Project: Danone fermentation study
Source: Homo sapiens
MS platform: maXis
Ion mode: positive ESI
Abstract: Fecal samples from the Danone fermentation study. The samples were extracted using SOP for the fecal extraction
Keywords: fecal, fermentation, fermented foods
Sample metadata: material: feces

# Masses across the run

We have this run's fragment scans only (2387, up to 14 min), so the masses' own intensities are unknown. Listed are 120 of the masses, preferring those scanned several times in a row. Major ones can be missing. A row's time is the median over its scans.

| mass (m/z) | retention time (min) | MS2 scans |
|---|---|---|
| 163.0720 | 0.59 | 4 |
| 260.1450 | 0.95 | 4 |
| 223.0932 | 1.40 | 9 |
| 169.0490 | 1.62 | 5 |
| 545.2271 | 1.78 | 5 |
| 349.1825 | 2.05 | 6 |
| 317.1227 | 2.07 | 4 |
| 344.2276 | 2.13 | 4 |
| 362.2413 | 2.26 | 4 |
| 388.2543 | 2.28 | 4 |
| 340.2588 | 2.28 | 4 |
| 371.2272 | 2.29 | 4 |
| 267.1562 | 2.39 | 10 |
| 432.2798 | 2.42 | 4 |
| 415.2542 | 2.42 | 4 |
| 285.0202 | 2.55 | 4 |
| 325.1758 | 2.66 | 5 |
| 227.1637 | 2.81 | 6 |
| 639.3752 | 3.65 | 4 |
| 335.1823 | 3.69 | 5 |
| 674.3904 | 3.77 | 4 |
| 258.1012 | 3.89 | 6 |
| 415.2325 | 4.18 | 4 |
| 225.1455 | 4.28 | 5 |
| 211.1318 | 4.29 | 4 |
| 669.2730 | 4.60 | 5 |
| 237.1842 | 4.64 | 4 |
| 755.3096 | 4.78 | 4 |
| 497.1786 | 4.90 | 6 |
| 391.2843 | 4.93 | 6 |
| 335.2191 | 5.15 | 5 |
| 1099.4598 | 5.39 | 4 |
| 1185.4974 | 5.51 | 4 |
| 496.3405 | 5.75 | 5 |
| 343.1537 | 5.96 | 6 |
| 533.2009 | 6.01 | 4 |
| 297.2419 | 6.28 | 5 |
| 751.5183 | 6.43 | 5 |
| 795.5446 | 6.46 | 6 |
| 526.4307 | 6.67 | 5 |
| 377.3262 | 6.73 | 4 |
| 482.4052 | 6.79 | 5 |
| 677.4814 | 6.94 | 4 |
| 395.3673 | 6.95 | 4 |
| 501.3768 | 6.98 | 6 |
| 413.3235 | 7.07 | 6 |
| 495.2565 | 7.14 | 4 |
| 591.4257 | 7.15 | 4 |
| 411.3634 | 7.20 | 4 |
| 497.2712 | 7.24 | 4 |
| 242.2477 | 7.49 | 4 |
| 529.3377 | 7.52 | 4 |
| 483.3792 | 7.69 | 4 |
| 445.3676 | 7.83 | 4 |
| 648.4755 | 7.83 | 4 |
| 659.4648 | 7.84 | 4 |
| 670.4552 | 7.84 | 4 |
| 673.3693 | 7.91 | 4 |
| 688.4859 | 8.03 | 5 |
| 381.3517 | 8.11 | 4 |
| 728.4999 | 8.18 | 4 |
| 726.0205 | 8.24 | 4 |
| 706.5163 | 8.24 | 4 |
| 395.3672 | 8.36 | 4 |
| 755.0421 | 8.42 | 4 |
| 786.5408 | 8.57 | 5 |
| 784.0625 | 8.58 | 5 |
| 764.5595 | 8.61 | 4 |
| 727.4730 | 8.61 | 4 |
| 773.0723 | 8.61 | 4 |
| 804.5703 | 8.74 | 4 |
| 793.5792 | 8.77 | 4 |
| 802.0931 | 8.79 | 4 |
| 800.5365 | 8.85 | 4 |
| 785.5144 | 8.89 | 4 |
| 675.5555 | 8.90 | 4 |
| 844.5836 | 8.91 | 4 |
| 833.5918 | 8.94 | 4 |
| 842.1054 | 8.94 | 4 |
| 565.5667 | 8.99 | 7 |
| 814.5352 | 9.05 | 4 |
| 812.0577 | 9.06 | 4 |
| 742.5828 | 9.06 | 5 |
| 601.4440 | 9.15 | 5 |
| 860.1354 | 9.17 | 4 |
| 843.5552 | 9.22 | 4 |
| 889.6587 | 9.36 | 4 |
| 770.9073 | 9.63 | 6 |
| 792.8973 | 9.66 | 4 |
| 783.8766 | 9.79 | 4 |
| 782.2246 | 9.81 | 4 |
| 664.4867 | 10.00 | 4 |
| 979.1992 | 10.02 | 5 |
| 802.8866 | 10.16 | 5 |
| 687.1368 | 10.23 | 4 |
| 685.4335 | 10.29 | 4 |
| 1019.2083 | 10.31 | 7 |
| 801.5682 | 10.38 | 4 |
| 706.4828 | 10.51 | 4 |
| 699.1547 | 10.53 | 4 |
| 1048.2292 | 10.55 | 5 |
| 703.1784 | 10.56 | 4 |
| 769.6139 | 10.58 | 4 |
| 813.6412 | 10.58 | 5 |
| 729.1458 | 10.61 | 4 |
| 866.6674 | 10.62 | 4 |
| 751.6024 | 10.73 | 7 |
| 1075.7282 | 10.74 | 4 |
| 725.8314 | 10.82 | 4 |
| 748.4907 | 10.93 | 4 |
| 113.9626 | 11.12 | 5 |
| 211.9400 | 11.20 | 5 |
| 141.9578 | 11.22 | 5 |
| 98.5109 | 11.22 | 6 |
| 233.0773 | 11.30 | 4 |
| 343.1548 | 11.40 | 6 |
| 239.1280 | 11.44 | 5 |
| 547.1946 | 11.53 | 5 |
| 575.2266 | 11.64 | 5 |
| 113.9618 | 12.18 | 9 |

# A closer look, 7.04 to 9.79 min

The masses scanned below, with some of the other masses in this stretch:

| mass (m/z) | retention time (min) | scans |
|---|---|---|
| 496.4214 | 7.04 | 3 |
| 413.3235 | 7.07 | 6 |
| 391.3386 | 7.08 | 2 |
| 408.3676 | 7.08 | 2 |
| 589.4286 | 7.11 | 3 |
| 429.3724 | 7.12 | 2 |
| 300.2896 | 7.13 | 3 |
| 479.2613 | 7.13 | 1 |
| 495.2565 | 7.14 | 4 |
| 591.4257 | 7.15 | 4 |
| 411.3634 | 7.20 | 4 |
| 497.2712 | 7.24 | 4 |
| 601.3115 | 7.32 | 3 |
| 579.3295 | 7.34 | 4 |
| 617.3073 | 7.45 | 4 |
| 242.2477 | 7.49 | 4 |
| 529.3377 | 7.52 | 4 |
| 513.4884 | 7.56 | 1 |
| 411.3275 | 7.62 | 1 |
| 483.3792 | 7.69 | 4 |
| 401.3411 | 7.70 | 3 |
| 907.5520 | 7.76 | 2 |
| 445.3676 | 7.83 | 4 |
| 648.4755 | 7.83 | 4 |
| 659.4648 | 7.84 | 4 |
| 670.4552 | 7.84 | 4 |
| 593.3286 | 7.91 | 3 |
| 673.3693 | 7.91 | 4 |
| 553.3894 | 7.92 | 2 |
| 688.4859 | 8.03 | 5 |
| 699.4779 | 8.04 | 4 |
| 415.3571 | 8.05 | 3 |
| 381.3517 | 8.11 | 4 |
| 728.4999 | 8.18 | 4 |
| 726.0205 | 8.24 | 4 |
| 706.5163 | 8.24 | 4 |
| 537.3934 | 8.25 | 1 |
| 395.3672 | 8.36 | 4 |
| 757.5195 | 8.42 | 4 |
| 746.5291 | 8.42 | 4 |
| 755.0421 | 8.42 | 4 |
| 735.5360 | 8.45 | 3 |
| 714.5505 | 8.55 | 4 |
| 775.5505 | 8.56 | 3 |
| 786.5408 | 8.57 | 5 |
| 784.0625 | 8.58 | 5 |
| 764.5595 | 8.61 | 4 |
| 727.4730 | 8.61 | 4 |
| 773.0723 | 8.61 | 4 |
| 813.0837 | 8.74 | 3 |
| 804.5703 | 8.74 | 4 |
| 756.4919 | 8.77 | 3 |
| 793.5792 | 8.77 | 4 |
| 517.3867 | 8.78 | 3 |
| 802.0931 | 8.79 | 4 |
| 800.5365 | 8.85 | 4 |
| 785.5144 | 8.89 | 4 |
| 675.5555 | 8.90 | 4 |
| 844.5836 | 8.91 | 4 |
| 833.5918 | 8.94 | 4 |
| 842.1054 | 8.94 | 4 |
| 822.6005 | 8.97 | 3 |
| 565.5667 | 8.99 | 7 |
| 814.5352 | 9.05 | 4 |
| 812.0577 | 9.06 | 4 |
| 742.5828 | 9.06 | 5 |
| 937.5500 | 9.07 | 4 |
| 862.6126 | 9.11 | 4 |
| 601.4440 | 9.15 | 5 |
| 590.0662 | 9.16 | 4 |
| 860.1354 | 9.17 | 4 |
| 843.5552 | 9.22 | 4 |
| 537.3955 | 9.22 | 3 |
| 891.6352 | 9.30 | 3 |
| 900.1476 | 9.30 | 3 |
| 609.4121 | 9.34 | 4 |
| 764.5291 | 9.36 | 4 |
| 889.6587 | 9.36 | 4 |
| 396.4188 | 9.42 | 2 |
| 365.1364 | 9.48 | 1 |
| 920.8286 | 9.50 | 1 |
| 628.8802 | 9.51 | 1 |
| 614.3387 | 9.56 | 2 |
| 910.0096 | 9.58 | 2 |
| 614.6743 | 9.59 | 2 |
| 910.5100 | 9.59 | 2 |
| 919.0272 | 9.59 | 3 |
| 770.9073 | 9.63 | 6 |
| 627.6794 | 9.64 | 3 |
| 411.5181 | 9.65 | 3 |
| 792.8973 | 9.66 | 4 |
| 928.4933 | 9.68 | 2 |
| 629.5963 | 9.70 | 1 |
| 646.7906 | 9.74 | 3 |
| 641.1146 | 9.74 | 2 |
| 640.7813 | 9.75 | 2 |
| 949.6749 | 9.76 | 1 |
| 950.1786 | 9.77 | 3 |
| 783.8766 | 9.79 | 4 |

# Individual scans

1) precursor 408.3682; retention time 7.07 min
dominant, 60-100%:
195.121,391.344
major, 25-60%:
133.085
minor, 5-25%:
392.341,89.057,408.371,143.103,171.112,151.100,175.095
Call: C22H50NO5+; most likely C22H46O5 as [M+NH4]+. No structure assigned.

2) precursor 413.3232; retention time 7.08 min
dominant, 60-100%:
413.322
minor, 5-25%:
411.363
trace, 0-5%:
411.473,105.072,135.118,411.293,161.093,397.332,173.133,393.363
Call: Appears at about the same time as scan 1, and together they fit one molecule, C22H46O5, as [M+NH4]+ there and [M+Na]+ here. Without that clue: Small ions: 173.133 C13H17+, 135.118 C10H15+. No formula scored well. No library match.

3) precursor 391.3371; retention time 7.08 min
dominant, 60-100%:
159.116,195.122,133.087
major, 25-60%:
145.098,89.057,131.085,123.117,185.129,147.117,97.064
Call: Small ions: 147.117 C11H15+, 131.085 C10H11+, 123.117 C9H15+. No formula scored well. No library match.

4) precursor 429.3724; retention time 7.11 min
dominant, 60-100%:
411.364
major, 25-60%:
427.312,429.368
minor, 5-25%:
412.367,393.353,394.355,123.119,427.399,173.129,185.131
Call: Tentative composition C29H49O2+.

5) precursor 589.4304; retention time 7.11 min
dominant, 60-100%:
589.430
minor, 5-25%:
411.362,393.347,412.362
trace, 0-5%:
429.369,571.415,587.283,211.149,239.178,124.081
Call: No formula scored well. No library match.

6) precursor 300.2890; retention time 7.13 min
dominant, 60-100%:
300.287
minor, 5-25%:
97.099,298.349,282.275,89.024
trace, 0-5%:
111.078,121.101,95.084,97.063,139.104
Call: Tentative composition C18H38NO2+.

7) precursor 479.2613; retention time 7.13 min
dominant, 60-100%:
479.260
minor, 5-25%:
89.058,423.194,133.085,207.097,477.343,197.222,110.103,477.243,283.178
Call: Tentative composition C24H40NaO8+. A better scan would help confirm this.

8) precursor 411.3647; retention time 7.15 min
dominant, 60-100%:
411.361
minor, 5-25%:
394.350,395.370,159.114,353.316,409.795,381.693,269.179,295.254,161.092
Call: Tentative composition C29H47O+. A better scan would help confirm this.

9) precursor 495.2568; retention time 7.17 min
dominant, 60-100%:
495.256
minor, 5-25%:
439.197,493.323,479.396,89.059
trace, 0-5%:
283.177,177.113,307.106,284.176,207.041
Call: Small ions: 89.059 C4H9O2+. Possible markers: 89.059 (polyethylene glycol unit). No formula scored well. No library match.

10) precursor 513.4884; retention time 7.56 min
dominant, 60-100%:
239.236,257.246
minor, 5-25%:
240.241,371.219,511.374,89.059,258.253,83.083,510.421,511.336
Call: Composition C32H65O4+; not identified further. (p = 0.96).
Fragment ions: 239.236 = C16H31O+; 257.246 = C16H33O2+

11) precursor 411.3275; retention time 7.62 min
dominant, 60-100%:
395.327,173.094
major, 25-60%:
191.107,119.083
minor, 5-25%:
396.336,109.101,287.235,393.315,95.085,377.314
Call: Small ions: 109.101 C8H13+, 95.085 C7H11+. No formula scored well. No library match.

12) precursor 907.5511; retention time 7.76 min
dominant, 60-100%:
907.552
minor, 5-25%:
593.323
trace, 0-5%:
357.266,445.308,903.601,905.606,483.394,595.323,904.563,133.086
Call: Small ions: 133.086 C6H13O3+. Possible markers: 133.086 (polyethylene glycol unit). No formula scored well. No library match.

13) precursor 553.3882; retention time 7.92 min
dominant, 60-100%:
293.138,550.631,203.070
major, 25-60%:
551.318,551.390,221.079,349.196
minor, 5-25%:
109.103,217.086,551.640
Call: No formula scored well. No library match.

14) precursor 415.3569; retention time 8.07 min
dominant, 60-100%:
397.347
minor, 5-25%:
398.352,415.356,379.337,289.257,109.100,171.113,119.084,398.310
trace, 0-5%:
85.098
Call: C28H47O2+; most likely C28H46O2 as [M+H]+. No structure assigned. (p = 0.93). Likely class: Steroids and steroid derivatives.
Ranked candidates for C28H46O2 [M+H]+: C=C1C(=C(C)C=C2CCCC3(C)C2CCC3C(C)CCCC(C)C)CC(O)CC1O: 24%; C=C1C(=CC=C2CCCC3(C)C2CCC3C(C)CCCC(C)C)CC(O)C(C)C1O: 8%; CC(C)CCCC(C)C1CC(=O)C2(C)C3=CCC4CC(O)CCC4(C)C3CCC12C: 6%; C=C1C(=CC=C2CCCC3(C)C2CCC3C(C)CCCC(C)(C)O)CC(O)CC1C: 5%; C=C1CC(C)C(O)(O)CC1=CC=C1CCCC2(C)C1CCC2C(C)CCCC(C)C: 5%; not listed: 52%
Fragment ions: 109.100 = C8H13+; 379.337 = C28H43+; 397.347 = C28H45O+; 415.356 = C28H47O2+ precursor

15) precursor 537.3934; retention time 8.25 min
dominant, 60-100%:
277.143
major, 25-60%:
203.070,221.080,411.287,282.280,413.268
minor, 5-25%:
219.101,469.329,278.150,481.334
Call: Composition C35H53O4+; not identified further. (p = 0.97). Likely class: Prenol lipids.
Fragment ions: 203.070 = C12H11O3+; 219.101 = C13H15O3+; 221.080 = C12H13O4+; 277.143 = C16H21O4+; 411.287 = C27H39O3+; 413.268 = C26H37O4+; 469.329 = C30H45O4+

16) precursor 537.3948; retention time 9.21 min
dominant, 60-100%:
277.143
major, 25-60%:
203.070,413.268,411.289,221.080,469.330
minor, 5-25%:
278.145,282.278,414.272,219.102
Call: Composition C35H53O4+; not identified further. (p = 0.97). Likely class: Prenol lipids.
Fragment ions: 203.070 = C12H11O3+; 219.102 = C13H15O3+; 221.080 = C12H13O4+; 277.143 = C16H21O4+; 411.289 = C27H39O3+; 413.268 = C26H37O4+; 469.330 = C30H45O4+

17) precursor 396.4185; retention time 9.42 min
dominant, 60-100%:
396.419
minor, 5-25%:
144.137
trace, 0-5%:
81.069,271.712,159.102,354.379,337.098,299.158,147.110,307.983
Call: Tentative composition C26H54NO+. A better scan would help confirm this.

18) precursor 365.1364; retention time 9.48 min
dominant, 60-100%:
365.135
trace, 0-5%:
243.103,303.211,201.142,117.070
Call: Tentative composition C20H22NaO5+. A better scan would help confirm this.

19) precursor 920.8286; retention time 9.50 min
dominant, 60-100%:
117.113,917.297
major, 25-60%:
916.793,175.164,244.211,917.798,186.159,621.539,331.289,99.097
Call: Small ions: 117.113 C4H13N4+. No formula scored well. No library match.

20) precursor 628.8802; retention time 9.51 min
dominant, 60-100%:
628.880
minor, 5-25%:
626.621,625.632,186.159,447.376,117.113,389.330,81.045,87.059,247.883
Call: Small ions: 117.113 C4H13N4+, 81.045 C4H5N2+. No formula scored well. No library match.

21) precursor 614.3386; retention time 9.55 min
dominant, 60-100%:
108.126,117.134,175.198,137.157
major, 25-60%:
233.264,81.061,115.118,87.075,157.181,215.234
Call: No formula scored well. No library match.

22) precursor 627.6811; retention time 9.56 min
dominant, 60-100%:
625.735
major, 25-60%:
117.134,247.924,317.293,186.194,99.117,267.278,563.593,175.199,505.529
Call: Small ions: 99.117 C7H15+. No formula scored well. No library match.

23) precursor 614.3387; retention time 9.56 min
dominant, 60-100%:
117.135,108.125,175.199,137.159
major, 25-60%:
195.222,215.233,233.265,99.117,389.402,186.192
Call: Small ions: 99.117 C7H15+. No formula scored well. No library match.

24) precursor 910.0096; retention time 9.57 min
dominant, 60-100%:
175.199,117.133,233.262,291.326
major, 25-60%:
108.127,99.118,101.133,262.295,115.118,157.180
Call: Small ions: 101.133 C7H17+. No formula scored well. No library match.

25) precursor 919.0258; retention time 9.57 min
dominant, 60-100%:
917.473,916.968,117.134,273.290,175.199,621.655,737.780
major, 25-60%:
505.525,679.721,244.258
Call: No formula scored well. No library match.

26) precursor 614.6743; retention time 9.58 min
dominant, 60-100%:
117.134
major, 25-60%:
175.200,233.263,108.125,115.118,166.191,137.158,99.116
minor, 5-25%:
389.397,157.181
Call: Small ions: 99.116 C7H15+. No formula scored well. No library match.

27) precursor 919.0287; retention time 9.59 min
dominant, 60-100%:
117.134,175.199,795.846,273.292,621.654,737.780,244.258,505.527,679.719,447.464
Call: No formula scored well. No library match.

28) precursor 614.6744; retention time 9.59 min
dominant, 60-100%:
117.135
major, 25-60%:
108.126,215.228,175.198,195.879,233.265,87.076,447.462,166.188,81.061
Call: No formula scored well. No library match.

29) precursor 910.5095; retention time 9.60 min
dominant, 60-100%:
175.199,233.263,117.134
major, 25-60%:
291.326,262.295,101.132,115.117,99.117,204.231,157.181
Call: Small ions: 101.132 C7H17+, 99.117 C7H15+. No formula scored well. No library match.

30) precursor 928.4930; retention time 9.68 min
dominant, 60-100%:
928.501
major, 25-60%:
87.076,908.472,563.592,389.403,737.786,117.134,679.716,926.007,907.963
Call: No formula scored well. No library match.

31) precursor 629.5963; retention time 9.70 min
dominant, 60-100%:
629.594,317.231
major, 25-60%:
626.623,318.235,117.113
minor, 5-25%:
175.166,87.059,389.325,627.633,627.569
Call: Small ions: 117.113 C4H13N4+. No formula scored well. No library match.

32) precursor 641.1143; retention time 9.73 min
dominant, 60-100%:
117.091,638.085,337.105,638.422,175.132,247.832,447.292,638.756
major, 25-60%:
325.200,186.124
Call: Tentative composition C30H25O16+. A better scan would help confirm this. Some main peaks are unassigned, so the spectrum may be mixed.

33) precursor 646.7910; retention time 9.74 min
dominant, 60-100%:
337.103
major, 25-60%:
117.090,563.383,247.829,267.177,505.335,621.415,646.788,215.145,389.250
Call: No formula scored well. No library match.

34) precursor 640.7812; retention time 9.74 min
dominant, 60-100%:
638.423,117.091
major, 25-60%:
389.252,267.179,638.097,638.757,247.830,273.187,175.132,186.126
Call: No formula scored well. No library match.

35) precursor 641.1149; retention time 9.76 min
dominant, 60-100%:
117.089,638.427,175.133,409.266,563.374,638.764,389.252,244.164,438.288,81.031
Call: Tentative composition C30H25O16+. A better scan would help confirm this. Some main peaks are unassigned, so the spectrum may be mixed.

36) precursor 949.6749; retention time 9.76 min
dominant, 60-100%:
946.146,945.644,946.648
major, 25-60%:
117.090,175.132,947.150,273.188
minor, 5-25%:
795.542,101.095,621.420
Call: No formula scored well. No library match.

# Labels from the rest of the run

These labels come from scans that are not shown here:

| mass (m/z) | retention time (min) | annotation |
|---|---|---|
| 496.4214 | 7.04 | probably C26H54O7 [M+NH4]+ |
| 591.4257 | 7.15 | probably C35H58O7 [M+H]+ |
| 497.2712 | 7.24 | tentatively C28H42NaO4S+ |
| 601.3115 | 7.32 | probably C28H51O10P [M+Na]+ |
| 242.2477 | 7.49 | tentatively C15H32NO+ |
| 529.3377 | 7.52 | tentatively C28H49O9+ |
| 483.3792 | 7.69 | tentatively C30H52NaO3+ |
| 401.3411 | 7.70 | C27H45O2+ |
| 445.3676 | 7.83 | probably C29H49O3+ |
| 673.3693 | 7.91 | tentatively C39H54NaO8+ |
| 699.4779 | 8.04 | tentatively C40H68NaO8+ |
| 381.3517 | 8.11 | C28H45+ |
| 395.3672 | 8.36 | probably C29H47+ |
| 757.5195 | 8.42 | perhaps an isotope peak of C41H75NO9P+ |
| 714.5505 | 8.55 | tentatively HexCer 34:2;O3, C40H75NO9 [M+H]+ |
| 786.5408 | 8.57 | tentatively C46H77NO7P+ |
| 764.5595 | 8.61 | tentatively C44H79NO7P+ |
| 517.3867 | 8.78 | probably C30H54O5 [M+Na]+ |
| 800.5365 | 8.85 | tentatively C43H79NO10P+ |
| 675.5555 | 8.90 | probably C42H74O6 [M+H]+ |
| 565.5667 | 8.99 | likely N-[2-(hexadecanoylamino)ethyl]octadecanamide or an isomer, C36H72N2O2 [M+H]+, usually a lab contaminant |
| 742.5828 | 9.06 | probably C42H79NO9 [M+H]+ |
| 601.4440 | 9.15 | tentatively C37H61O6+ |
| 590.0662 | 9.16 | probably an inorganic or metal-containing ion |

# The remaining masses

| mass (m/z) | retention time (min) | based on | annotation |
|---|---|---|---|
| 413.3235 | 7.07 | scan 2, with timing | probably [M+Na]+ of the molecule that gives 408.3676 (C22H46O5) |
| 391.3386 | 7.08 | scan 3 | unlabelled |
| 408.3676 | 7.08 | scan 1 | probably C22H46O5 [M+NH4]+ |
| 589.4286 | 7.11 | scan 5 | unlabelled |
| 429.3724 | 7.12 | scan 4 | tentatively C29H49O2+ |
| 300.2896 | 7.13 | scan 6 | tentatively C18H38NO2+ |
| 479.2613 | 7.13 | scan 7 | tentatively C24H40NaO8+ |
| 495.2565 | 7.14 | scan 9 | unlabelled |
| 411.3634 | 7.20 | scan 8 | tentatively C29H47O+ |
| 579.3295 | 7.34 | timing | probably [M+H]+ of the molecule that gives 601.3115 (C28H51O10P) |
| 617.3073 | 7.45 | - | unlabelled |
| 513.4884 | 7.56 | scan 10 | C32H65O4+ |
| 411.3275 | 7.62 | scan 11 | unlabelled |
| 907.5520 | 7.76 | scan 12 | unlabelled |
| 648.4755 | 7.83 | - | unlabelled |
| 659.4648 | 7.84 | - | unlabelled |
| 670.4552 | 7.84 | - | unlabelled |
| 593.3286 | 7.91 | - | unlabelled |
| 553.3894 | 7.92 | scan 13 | unlabelled |
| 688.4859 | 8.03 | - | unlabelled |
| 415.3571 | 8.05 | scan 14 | probably C28H46O2 [M+H]+ |
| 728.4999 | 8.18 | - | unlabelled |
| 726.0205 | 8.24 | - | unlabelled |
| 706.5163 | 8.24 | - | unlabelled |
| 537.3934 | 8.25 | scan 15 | C35H53O4+ |
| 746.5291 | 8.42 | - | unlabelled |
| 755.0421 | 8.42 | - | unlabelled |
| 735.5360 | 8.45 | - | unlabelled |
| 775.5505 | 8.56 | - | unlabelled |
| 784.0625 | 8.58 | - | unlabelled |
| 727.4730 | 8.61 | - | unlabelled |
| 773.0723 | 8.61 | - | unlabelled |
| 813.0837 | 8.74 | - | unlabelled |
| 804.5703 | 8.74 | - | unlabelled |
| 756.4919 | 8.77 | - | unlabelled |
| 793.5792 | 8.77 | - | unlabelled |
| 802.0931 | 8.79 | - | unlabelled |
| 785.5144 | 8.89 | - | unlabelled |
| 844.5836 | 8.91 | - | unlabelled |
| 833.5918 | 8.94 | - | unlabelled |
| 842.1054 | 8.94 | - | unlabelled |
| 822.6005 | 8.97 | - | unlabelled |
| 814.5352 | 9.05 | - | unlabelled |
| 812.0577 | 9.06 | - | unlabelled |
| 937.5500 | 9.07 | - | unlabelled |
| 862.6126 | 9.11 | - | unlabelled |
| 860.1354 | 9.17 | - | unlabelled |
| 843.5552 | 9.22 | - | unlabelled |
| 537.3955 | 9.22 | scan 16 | C35H53O4+ |
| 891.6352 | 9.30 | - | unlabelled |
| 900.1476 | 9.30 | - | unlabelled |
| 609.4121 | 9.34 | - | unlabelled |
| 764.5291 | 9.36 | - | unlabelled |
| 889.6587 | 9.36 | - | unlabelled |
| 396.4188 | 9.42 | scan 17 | tentatively C26H54NO+ |
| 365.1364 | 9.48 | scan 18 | tentatively C20H22NaO5+ |
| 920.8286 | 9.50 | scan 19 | unlabelled |
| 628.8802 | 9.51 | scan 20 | unlabelled |
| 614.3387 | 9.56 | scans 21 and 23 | unlabelled |
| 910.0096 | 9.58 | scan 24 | unlabelled |
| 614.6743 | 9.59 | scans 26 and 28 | unlabelled |
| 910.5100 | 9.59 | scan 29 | unlabelled |
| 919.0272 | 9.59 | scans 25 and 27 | unlabelled |
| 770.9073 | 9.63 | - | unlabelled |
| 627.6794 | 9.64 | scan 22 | unlabelled |
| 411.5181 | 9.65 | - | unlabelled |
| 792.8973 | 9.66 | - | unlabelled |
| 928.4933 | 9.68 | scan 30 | unlabelled |
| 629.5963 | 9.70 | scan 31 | unlabelled |
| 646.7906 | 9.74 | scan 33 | unlabelled |
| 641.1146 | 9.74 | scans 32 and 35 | tentatively C30H25O16+ (the spectrum may be mixed) |
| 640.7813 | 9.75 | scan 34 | unlabelled |
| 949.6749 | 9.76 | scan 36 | unlabelled |
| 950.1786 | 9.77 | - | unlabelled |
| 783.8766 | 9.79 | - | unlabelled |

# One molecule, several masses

- At 7.08 min, 2 masses probably come from one molecule, C22H46O5: 408.3676 [M+NH4]+ and 413.3235 [M+Na]+.
- At 7.32 min, 2 masses probably come from one molecule, C28H51O10P: 601.3115 [M+Na]+ and 579.3295 [M+H]+.